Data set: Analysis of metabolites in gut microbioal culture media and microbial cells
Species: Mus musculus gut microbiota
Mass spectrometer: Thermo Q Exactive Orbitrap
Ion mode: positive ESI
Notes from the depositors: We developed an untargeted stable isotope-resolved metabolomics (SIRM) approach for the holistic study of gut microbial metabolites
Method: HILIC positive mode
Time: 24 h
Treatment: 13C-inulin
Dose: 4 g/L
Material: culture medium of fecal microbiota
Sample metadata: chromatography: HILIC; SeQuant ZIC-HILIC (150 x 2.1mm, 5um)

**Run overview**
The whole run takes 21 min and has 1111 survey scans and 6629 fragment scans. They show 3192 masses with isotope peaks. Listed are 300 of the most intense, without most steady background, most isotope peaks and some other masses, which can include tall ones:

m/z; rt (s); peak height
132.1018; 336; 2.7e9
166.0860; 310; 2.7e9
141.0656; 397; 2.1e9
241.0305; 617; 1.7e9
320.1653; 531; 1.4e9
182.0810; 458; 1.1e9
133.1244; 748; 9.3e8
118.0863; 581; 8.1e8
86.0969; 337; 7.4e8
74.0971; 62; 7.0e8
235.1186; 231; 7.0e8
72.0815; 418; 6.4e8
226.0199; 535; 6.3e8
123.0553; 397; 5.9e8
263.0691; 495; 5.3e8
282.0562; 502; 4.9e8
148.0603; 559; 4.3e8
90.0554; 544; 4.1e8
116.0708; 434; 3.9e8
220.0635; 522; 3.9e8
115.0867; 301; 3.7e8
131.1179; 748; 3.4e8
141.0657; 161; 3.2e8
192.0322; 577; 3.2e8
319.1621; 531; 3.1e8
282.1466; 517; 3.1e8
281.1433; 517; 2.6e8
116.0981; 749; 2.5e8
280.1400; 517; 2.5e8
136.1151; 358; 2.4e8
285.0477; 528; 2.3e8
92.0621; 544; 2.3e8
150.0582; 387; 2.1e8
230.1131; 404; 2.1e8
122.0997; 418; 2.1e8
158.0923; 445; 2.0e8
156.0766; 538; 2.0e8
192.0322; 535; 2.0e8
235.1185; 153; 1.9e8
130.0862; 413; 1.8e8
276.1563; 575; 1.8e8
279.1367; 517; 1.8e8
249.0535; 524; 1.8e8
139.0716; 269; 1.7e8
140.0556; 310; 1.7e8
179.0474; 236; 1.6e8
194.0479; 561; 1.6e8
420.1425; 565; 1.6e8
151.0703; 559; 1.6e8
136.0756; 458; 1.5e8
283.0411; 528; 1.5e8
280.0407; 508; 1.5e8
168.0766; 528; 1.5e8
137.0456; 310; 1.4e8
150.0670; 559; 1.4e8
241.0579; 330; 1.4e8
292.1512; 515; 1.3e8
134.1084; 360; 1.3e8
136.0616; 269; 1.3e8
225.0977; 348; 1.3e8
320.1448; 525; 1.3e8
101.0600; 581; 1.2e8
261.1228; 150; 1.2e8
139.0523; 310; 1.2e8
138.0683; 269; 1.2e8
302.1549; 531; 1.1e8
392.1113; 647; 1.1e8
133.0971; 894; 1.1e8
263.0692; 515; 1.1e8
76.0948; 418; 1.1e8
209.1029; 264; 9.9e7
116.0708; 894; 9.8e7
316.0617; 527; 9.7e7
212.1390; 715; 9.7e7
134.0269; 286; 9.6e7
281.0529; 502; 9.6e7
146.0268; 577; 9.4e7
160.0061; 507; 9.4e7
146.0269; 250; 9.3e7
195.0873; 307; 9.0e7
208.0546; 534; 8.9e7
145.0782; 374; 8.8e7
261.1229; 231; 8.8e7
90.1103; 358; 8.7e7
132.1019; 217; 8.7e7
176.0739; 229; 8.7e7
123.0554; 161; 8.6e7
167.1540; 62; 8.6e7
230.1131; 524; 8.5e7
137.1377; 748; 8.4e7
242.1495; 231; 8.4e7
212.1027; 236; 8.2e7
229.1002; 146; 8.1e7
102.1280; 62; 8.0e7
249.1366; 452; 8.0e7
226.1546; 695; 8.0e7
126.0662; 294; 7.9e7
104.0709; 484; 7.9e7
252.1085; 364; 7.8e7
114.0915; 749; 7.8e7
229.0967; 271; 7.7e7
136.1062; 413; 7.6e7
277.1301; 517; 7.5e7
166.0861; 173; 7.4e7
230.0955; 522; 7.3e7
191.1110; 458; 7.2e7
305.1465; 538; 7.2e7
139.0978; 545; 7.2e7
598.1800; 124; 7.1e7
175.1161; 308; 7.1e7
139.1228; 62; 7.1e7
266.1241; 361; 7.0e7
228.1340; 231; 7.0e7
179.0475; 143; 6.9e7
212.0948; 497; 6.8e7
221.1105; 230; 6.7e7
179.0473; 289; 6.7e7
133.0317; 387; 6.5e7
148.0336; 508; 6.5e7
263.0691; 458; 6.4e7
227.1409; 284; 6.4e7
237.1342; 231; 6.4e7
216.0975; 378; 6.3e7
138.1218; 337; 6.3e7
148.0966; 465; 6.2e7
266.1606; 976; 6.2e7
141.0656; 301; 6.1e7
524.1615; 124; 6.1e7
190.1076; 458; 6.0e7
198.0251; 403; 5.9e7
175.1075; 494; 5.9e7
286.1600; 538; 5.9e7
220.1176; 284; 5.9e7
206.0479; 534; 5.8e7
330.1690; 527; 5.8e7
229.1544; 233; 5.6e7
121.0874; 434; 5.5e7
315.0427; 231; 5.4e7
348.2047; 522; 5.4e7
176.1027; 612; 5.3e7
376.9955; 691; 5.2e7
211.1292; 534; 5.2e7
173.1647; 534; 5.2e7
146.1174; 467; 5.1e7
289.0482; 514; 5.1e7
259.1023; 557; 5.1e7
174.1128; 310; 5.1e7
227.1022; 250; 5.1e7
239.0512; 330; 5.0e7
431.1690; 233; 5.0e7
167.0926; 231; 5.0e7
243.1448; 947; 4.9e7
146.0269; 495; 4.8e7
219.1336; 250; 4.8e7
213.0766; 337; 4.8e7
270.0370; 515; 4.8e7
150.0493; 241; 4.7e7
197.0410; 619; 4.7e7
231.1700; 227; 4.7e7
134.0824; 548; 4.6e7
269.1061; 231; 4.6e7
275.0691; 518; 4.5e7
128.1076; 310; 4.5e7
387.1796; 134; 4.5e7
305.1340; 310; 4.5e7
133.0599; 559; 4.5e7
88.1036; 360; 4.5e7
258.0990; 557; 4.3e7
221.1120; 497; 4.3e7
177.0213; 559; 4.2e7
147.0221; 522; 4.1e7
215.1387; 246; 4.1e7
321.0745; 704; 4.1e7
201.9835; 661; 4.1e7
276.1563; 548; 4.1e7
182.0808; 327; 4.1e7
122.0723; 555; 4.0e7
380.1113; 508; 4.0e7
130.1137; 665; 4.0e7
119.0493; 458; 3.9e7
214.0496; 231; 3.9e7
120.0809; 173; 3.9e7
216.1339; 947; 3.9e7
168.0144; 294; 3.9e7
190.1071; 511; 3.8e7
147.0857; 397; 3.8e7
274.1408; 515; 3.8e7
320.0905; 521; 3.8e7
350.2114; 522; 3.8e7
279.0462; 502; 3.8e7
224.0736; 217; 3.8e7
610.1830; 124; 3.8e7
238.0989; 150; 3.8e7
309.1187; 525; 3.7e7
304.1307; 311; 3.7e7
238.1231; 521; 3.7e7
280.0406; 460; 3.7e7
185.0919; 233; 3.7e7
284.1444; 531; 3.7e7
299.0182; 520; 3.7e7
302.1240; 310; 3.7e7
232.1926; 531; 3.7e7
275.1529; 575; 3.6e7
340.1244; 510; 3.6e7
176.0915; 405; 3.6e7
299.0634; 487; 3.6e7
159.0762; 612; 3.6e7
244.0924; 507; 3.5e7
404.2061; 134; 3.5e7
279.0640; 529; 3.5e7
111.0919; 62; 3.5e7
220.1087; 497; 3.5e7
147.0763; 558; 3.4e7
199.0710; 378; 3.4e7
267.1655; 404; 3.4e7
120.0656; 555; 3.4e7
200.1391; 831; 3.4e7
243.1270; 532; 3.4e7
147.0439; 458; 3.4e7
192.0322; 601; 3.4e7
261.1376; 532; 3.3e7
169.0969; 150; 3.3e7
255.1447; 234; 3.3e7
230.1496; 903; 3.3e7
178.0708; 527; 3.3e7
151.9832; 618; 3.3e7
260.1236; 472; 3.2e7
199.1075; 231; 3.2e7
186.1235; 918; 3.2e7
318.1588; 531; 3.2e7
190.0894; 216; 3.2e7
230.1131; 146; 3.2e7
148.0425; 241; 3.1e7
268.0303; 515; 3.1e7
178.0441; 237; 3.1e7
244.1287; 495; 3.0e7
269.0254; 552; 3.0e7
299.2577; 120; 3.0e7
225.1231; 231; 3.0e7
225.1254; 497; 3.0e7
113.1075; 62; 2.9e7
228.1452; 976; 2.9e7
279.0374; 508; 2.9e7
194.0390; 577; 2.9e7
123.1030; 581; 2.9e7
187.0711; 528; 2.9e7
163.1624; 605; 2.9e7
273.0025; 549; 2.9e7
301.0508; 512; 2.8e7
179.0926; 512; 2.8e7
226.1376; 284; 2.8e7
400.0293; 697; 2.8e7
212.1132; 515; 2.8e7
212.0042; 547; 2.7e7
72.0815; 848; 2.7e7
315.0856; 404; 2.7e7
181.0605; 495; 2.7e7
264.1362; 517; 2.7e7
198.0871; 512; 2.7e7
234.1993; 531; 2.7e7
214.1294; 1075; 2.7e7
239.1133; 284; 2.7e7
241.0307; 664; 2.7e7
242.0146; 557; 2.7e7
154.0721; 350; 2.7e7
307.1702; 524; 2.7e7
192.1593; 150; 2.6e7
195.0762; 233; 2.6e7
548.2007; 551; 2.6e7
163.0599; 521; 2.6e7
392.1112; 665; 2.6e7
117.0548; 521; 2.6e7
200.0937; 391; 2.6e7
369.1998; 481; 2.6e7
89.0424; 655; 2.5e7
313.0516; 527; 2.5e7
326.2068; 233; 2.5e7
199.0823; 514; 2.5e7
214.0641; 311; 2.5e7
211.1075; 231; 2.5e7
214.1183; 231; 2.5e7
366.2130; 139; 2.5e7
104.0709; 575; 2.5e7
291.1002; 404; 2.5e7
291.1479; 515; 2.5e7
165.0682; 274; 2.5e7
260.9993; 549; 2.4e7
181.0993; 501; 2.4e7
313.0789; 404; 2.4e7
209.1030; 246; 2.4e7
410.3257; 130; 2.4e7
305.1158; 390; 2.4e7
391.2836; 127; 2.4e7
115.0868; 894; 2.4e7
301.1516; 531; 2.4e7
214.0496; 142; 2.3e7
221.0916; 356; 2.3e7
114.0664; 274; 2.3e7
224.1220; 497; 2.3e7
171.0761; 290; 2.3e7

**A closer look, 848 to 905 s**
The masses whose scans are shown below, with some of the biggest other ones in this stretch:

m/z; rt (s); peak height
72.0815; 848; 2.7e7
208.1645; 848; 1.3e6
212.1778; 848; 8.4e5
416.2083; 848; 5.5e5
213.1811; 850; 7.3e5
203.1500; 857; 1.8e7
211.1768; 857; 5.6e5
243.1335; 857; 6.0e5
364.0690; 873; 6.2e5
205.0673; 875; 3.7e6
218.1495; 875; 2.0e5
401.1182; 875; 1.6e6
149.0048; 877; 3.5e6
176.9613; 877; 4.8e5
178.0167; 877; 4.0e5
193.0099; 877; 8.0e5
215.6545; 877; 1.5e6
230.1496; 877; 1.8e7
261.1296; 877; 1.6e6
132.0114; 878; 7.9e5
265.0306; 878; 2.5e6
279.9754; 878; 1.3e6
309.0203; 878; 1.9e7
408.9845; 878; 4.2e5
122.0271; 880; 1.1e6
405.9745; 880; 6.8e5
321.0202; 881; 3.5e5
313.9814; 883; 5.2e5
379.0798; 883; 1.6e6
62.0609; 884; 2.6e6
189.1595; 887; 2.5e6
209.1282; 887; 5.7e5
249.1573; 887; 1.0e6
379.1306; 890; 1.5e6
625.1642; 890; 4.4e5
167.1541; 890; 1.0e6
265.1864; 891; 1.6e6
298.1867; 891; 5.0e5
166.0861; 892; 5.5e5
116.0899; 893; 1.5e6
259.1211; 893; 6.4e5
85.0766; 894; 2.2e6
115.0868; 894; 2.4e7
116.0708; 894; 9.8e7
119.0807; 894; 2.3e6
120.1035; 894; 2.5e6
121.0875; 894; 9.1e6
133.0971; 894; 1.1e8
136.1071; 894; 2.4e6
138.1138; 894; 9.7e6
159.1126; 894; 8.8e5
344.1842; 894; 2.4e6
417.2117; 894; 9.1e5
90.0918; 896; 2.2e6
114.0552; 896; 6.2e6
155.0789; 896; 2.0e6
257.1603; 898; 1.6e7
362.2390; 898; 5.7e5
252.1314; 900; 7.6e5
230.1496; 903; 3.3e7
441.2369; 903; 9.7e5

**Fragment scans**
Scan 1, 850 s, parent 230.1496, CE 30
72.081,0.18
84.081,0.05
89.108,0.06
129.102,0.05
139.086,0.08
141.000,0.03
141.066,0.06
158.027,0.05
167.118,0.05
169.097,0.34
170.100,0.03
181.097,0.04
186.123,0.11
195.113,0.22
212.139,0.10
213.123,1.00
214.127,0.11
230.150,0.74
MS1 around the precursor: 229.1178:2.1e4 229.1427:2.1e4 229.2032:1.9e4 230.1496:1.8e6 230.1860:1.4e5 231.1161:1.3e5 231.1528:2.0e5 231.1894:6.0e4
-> Ion C10H20N3O3+, likely [M+H]+ of C10H19N3O3; structure open. Estimated probability 0.88.
Annotated peaks: 230.150 C10H20N3O3+ precursor; 213.123 C10H17N2O3+ (NH3 lost); 212.139 C10H18N3O2+ (H2O lost); 195.113 C10H15N2O2+ (H2O + NH3 lost); 186.123 C8H16N3O2+ (C2H4O lost); 181.097 C9H13N2O2+; 169.097 C8H13N2O2+ (C2H7NO lost); 167.118 C9H15N2O+ (CH5NO2 lost); 141.066 C6H9N2O2+ (C4H11NO lost); 139.086 C7H11N2O+ (C3H9NO2 lost); 129.102 C6H13N2O+ (C4H7NO2 lost); 89.108 C4H13N2+ (C6H7NO3 lost); 84.081 C5H10N+ (C5H10N2O3 lost); 72.081 C4H10N+ (C6H10N2O3 lost)
Structure candidates for C10H19N3O3 [M+H]+, most likely first: CC(O)C1NC(=O)C(CCCCN)NC1=O (in silico) 0.15; not listed 0.85

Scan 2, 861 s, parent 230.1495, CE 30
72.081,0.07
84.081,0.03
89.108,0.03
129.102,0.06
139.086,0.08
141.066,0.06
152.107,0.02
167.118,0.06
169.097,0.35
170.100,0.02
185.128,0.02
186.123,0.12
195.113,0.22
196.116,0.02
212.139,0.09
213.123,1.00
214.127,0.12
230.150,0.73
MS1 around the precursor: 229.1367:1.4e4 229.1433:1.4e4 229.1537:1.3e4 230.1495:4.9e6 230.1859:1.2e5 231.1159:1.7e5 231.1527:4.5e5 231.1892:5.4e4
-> Ion C10H20N3O3+, likely [M+H]+ of C10H19N3O3; structure open. Estimated probability 0.89.
Annotated peaks: 230.150 C10H20N3O3+ precursor; 213.123 C10H17N2O3+ (NH3 lost); 212.139 C10H18N3O2+ (H2O lost); 195.113 C10H15N2O2+ (H2O + NH3 lost); 186.123 C8H16N3O2+ (C2H4O lost); 169.097 C8H13N2O2+ (C2H7NO lost); 167.118 C9H15N2O+ (CH5NO2 lost); 141.066 C6H9N2O2+ (C4H11NO lost); 139.086 C7H11N2O+ (C3H9NO2 lost); 129.102 C6H13N2O+ (C4H7NO2 lost); 72.081 C4H10N+ (C6H10N2O3 lost)
Structure candidates for C10H19N3O3 [M+H]+, most likely first: CC(O)C1NC(=O)C(CCCCN)NC1=O (in silico) 0.15; not listed 0.85

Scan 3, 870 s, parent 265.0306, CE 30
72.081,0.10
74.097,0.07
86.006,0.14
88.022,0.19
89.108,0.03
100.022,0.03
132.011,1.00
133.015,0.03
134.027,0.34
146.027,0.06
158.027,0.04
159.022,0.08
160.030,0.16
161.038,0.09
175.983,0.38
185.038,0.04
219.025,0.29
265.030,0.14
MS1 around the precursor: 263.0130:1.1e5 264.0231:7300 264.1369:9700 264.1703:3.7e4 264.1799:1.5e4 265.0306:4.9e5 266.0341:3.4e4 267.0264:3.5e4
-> The ion is C8H13N2O4S2+. Estimated probability 0.99. Class: Carboxylic acids and derivatives.
Annotated peaks: 265.030 C8H13N2O4S2+ precursor; 219.025 C7H11N2O2S2+ (CH2O2 lost); 185.038 C7H9N2O2S+ (CH4O2S lost); 175.983 C5H6NO2S2+ (C3H7NO2 lost); 161.038 C5H9N2O2S+ (C3H4O2S lost); 159.022 C5H7N2O2S+ (C3H6O2S lost); 146.027 C5H8NO2S+ (C3H5NO2S lost); 134.027 C4H8NO2S+ (C4H5NO2S lost); 132.011 C4H6NO2S+ (C4H7NO2S lost); 88.022 C3H6NS+ (C5H7NO4S lost); 86.006 C3H4NS+ (C5H9NO4S lost); 72.081 C4H10N+ (C4H3NO4S2 lost)

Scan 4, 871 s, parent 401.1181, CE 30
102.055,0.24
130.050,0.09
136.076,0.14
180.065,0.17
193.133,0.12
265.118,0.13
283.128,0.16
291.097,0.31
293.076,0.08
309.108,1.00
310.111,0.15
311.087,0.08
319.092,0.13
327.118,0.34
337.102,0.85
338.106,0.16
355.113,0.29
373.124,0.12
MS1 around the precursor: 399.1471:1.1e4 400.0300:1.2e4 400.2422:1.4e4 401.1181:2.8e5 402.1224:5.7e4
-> Formula only (level 4): C16H20N2O10, [M+H]+.
Annotated peaks: 373.124 C15H21N2O9+ (CO lost); 355.113 C15H19N2O8+ (CH2O2 lost); 337.102 C15H17N2O7+ (CH2O2 + H2O lost); 327.118 C14H19N2O7+ (C2H2O3 lost); 319.092 C15H15N2O6+; 311.087 C13H15N2O7+ (C3H6O3 lost); 309.108 C14H17N2O6+ (C2H4O4 lost); 293.076 C13H13N2O6+ (C3H8O4 lost); 291.097 C14H15N2O5+ (C2H6O5 lost); 283.128 C13H19N2O5+ (C3H2O5 lost); 265.118 C13H17N2O4+ (C3H4O6 lost); 193.133 C11H17N2O+; 180.065 C9H10NO3+; 136.076 C8H10NO+; 130.050 C5H8NO3+; 102.055 C4H8NO2+

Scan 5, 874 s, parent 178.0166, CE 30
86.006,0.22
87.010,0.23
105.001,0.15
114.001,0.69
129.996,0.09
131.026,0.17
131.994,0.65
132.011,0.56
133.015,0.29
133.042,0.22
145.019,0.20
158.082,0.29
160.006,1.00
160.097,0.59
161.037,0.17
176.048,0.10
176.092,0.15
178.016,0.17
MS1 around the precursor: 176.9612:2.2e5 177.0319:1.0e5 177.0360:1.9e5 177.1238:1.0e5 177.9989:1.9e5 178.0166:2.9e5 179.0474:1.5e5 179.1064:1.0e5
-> Ion formula probably C5H8NO4S+.

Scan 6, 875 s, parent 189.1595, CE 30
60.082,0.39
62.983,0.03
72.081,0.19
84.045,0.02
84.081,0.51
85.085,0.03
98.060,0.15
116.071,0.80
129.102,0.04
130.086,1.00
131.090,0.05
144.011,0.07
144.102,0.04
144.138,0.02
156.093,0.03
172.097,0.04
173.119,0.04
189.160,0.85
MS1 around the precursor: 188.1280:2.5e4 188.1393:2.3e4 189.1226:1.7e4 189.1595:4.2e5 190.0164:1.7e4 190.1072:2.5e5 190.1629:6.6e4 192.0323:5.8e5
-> The ion is C9H21N2O2+. Estimated probability 1.00. Class: Carboxylic acids and derivatives.
Annotated peaks: 189.160 C9H21N2O2+ precursor; 130.086 C6H12NO2+ (C3H9N lost); 116.071 C5H10NO2+ (C4H11N lost); 98.060 C5H8NO+; 84.081 C5H10N+ (C4H11NO2 lost); 72.081 C4H10N+ (C5H11NO2 lost); 60.082 C3H10N+ (C6H11NO2 lost)

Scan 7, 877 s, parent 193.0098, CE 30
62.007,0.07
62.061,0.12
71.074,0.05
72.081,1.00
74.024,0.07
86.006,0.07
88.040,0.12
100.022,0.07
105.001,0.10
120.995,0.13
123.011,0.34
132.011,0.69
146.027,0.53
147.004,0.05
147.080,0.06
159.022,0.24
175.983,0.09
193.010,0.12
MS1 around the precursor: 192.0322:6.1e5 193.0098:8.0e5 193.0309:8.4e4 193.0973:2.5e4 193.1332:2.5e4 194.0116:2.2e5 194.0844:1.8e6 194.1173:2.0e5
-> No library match. Formula: undetermined. Precursor loses H2S to 159.022.

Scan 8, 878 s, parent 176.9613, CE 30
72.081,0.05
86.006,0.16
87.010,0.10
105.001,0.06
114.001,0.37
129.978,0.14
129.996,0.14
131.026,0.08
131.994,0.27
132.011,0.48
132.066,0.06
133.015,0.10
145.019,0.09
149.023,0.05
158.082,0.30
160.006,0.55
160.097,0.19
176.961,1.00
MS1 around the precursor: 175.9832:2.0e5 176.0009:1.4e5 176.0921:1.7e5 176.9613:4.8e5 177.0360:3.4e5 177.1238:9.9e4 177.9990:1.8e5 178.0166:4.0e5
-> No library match. Formula: undetermined. The spectrum may be mixed.

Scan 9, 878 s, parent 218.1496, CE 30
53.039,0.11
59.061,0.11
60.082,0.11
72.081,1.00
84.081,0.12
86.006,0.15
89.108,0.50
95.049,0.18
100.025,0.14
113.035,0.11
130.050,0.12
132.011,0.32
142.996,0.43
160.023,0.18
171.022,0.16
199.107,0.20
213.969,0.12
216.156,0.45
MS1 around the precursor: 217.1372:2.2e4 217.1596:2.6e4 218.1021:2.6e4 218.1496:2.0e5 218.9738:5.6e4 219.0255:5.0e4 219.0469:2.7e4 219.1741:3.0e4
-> Ion formula probably C9H20N3O3+. Estimated probability 0.58. Class: Carboxylic acids and derivatives.
Annotated peaks: 130.050 C5H8NO3+ (C4H12N2 lost); 113.035 C4H5N2O2+; 95.049 C6H7O+; 89.108 C4H13N2+ (C5H7NO3 lost); 84.081 C5H10N+ (C4H10N2O3 lost); 72.081 C4H10N+ (C5H10N2O3 lost); 60.082 C3H10N+ (C6H10N2O3 lost); 59.061 C2H7N2+ (C7H13NO3 lost); 53.039 C4H5+ (C5H15N3O3 lost)

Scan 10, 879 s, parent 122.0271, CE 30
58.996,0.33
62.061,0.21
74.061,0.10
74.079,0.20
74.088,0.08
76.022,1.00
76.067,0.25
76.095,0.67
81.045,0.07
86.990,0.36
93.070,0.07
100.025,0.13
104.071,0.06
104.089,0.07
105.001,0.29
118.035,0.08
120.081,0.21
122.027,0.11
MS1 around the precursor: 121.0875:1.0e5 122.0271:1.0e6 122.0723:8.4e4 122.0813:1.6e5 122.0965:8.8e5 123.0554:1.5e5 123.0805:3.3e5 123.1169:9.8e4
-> [M+H]+ of C3H7NO2S; a weak lead is Cysteine, NC(CS)C(=O)O or something close to it. Estimated probability 0.68. The spectrum may be mixed.
Annotated peaks: 122.027 C3H8NO2S+ precursor; 105.001 C3H5O2S+ (NH3 lost); 86.990 C3H3OS+ (H2O + NH3 lost); 76.022 C2H6NS+ (CH2O2 lost); 74.061 C3H8NO+ (OS lost); 62.061 C2H8NO+ (COS lost); 58.996 C2H3S+ (CH5NO2 lost)
Structure candidates for C3H7NO2S [M+H]+, most likely first: Cysteine, NC(CS)C(=O)O 0.15; not listed 0.85

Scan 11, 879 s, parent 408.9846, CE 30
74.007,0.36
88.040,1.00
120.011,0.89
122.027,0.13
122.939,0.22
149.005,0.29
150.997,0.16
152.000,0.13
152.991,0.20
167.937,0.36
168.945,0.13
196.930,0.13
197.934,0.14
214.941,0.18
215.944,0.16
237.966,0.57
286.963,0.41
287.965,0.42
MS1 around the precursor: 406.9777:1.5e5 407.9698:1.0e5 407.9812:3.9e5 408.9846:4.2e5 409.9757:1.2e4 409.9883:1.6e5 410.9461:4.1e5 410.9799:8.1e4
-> Likely inorganic or metal-containing ion. Estimated probability 0.65.

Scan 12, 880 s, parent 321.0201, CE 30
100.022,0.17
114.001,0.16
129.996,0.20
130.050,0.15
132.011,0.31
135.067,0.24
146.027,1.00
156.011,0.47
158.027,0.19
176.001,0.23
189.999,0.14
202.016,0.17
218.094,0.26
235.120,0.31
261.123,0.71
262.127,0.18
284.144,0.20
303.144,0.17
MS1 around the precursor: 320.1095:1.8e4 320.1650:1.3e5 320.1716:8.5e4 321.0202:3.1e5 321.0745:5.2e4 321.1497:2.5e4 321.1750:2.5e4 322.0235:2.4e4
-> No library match. Formula: undetermined.

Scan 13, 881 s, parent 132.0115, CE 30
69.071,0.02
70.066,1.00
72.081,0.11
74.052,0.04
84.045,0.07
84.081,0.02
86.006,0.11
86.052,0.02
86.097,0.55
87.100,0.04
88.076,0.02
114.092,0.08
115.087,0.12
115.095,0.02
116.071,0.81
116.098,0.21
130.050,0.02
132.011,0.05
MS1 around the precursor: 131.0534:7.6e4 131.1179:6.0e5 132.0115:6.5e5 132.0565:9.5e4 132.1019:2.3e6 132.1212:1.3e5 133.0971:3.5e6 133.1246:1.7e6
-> Elutes with scan 3, whose fragments include this mass, so it may be a piece broken off in the ion source. Without that clue: Ion formula probably C4H6NO2S+. This spectrum alone may not be enough to confirm it. Some main peaks are unassigned, so the spectrum may be mixed. The spectrum may be mixed.

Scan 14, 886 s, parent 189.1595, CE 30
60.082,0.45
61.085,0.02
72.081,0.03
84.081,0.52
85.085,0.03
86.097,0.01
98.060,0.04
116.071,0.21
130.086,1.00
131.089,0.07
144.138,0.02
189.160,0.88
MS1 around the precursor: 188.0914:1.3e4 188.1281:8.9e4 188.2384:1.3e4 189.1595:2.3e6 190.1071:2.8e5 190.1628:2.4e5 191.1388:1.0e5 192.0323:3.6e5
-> Neutral formula C9H20N2O2 ([M+H]+); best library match Nepsilon,nepsilon,nepsilon-trimethyllysine, SMILES C[N+](C)(C)CCCCC(N)C(=O)[O-].
Annotated peaks: 189.160 C9H21N2O2+ precursor; 144.138 C8H18NO+ (CH3NO lost); 130.086 C6H12NO2+ (C3H9N lost); 86.097 C5H12N+ (C4H9NO2 lost); 84.081 C5H10N+ (C4H11NO2 lost); 60.082 C3H10N+ protonated trimethylamine

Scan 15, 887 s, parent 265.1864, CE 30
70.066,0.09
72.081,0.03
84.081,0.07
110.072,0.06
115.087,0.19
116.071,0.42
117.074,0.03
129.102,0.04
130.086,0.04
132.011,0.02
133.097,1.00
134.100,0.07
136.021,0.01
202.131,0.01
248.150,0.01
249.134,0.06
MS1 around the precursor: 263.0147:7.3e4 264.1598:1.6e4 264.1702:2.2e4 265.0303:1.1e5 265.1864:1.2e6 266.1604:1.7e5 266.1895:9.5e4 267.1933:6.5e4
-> The ion is C10H25N4O4+. Estimated probability 0.99. Class: Carboxylic acids and derivatives.
Annotated peaks: 133.097 C5H13N2O2+ (C5H12N2O2 lost); 129.102 C6H13N2O+ (C4H12N2O3 lost); 116.071 C5H10NO2+ (C5H15N3O2 lost); 115.087 C5H11N2O+ (C5H14N2O3 lost); 110.072 C5H8N3+; 84.081 C5H10N+ (C5H15N3O4 lost); 70.066 C4H8N+ (C6H17N3O4 lost)

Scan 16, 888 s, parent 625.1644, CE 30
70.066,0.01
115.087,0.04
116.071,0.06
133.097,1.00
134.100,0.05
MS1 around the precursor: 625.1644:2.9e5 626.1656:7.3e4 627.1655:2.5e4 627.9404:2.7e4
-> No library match. Formula: undetermined. Low-mass fragments fit 133.097 C5H13N2O2+, 116.071 C5H10NO2+.

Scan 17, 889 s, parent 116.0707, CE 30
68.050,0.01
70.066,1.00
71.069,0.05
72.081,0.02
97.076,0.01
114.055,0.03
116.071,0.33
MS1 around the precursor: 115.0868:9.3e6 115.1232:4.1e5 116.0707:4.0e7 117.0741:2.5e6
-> [M+H]+ of C5H9NO2; a weak lead is Proline, O=C(O)C1CCCN1 or something close to it. Estimated probability 0.57. Class: Carboxylic acids and derivatives.
Annotated peaks: 116.071 C5H10NO2+ precursor; 70.066 C4H8N+ (CH2O2 lost)
Structure candidates for C5H9NO2 [M+H]+, most likely first: Proline, O=C(O)C1CCCN1 0.40; not listed 0.60

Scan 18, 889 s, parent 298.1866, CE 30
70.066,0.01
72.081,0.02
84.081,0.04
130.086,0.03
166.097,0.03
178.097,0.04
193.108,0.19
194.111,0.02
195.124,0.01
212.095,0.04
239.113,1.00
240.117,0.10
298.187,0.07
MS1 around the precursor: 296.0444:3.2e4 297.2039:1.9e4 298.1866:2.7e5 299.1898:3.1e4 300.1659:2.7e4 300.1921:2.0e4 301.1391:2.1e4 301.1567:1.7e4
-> The ion is C13H24N5O3+. Another ion of the same compound would help confirm this. Estimated probability 0.90.
Annotated peaks: 298.187 C13H24N5O3+ precursor; 239.113 C10H15N4O3+ (C3H9N lost); 193.108 C9H13N4O+ (C4H11NO2 lost); 178.097 C9H12N3O+ (C4H12N2O2 lost); 84.081 C5H10N+

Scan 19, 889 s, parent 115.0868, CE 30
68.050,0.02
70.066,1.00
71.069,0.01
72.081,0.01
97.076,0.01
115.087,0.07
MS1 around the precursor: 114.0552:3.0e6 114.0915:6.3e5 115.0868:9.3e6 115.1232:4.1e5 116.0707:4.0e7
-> The ion is C5H11N2O+. Estimated probability 1.00. Class: Carboxylic acids and derivatives.
Annotated peaks: 115.087 C5H11N2O+ precursor; 70.066 C4H8N+ (CH3NO lost)
Structure candidates, most likely first: 3-aminopiperidin-2-one, NC1CCCNC1=O as [M+H]+ 0.25; Ornithine, NCCCC(N)C(=O)O as [M+H-H2O]+ 0.25; prolinamide, NC(=O)C1CCCN1 as [M+H]+ 0.07; not listed 0.43

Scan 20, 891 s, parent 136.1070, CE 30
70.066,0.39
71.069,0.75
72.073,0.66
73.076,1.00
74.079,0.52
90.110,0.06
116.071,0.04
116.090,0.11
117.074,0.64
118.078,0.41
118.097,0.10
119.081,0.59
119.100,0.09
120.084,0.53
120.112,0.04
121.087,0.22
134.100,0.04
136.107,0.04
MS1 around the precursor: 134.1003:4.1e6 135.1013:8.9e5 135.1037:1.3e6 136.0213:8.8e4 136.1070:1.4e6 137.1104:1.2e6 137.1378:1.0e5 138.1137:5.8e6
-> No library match. Formula: undetermined. Precursor loses NH3 to 119.081. Low-mass fragments fit 73.076 C3H9N2+.

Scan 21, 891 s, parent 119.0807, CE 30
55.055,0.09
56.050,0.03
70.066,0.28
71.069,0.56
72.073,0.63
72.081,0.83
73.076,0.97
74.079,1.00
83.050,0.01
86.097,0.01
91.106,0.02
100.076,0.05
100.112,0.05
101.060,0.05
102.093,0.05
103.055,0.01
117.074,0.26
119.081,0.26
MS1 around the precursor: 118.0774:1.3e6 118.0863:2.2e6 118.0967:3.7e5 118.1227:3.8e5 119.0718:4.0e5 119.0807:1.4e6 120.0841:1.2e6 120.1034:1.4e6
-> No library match. Formula: undetermined. Precursor loses CH2O2 to 73.076. Low-mass fragments fit 73.076 C3H9N2+, 72.081 C4H10N+.

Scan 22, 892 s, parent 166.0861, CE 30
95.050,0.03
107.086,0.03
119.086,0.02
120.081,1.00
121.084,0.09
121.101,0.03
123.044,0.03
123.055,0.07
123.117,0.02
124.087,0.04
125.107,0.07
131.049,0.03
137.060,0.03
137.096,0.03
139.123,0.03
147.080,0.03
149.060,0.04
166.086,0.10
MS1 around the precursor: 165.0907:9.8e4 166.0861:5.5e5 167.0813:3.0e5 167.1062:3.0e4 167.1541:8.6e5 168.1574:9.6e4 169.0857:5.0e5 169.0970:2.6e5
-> Likely Phenylalanine, NC(Cc1ccccc1)C(=O)O (C9H11NO2, [M+H]+). Estimated probability 0.90. Class: Carboxylic acids and derivatives.
Annotated peaks: 166.086 C9H12NO2+ precursor; 120.081 C8H10N+ phenylalanine immonium
Structure candidates for C9H11NO2 [M+H]+, most likely first: Phenylalanine, NC(Cc1ccccc1)C(=O)O 0.90; not listed 0.10

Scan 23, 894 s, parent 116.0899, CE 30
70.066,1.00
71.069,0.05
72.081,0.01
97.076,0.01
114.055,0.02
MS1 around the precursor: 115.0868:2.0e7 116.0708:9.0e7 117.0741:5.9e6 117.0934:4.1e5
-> The ion is C5H11N2O+. The selected precursor is its M+1 isotope peak. Estimated probability 0.98. The spectrum may be mixed.

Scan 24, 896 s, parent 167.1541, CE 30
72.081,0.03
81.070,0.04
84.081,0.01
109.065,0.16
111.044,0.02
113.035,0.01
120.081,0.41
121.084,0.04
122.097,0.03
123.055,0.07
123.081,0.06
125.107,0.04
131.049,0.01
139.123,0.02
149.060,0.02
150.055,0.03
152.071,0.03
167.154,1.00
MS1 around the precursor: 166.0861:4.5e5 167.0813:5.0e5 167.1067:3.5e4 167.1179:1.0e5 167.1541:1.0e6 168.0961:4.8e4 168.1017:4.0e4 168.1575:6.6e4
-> The ion is C10H19N2+. Another ion of the same compound would help confirm this.

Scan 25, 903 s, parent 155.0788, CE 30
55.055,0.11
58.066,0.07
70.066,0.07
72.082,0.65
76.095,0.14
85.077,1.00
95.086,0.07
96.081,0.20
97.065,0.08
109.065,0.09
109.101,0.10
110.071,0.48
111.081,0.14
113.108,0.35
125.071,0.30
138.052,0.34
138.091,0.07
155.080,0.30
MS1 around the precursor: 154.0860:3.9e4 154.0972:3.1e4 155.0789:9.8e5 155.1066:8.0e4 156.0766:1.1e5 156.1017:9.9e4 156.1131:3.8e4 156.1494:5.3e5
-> Likely Ornithine, NCCCC(N)C(=O)O (C5H12N2O2, [M+Na]+). Estimated probability 0.77. Class: Carboxylic acids and derivatives. Another ion of the same compound would help confirm this.
Annotated peaks: 155.080 C5H12N2NaO2+ precursor; 138.052 C5H9NNaO2+ (NH3 lost); 85.077 C4H9N2+ (CH3NaO2 lost); 72.082 C4H10N+ (CH2NNaO2 lost); 70.066 C4H8N+ (CH4NNaO2 lost); 58.066 C3H8N+ (C2H4NNaO2 lost); 55.055 C4H7+ (CH5N2NaO2 lost)

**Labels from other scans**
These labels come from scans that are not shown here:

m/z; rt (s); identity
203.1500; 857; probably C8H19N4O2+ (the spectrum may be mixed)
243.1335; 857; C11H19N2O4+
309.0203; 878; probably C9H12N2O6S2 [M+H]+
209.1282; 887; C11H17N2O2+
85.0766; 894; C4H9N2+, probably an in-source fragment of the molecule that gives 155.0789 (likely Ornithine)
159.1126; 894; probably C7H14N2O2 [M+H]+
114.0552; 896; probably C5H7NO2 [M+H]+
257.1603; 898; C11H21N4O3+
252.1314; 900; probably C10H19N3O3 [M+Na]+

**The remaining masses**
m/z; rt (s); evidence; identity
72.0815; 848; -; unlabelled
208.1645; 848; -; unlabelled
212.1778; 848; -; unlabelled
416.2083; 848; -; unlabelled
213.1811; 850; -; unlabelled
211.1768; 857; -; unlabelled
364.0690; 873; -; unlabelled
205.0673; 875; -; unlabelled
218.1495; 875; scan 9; tentatively C9H20N3O3+
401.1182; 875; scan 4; probably C16H20N2O10 [M+H]+
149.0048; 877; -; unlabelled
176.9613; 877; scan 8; unlabelled
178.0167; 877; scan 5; tentatively C5H8NO4S+
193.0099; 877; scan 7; unlabelled
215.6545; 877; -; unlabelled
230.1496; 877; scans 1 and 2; probably C10H19N3O3 [M+H]+
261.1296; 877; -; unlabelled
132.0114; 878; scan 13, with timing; C4H6NO2S+, probably an in-source fragment of the molecule that gives 265.0306 (C8H13N2O4S2+)
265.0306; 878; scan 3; C8H13N2O4S2+
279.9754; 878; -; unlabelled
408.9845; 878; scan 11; probably an inorganic or metal-containing ion
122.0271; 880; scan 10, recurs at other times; tentatively Cysteine or an isomer, C3H7NO2S [M+H]+ (the spectrum may be mixed) (perhaps background, or a peak's tail)
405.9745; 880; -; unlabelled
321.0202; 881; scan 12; unlabelled
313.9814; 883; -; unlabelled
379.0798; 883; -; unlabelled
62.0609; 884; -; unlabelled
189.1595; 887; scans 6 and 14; putatively Nepsilon,nepsilon,nepsilon-trimethyllysine, C9H20N2O2 [M+H]+
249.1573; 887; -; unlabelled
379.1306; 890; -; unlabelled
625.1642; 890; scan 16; unlabelled
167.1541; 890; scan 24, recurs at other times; probably C10H19N2+ (perhaps background, or a peak's tail)
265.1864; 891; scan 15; C10H25N4O4+
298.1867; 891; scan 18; probably C13H24N5O3+
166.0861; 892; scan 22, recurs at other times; likely Phenylalanine, C9H11NO2 [M+H]+ (perhaps background, or a peak's tail)
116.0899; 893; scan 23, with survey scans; probably an isotope peak of 115.0868
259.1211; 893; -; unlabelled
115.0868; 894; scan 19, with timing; probably [M+H-H2O]+ of the molecule that gives 155.0789 (likely Ornithine)
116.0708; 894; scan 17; tentatively Proline or an isomer, C5H9NO2 [M+H]+
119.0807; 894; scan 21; unlabelled
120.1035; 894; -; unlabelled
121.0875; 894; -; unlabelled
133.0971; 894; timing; probably [M+H]+ of the molecule that gives 155.0789 (likely Ornithine)
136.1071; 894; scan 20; unlabelled
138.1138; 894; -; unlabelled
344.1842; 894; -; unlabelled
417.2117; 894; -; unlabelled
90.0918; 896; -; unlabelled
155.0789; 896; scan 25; likely Ornithine, C5H12N2O2 [M+Na]+
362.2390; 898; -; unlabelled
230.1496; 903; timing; probably [M+H]+ of the molecule that gives 252.1314 (C10H19N3O3)
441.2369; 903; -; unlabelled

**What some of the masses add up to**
- At 896 s, 4 masses probably come from one molecule, likely Ornithine (C5H12N2O2): 155.0789 [M+Na]+, 133.0971 [M+H]+, 115.0868 [M+H-H2O]+ and 85.0766 fragment.
- At 900 s, 2 masses probably come from one molecule, C10H19N3O3: 252.1314 [M+Na]+ and 230.1496 [M+H]+.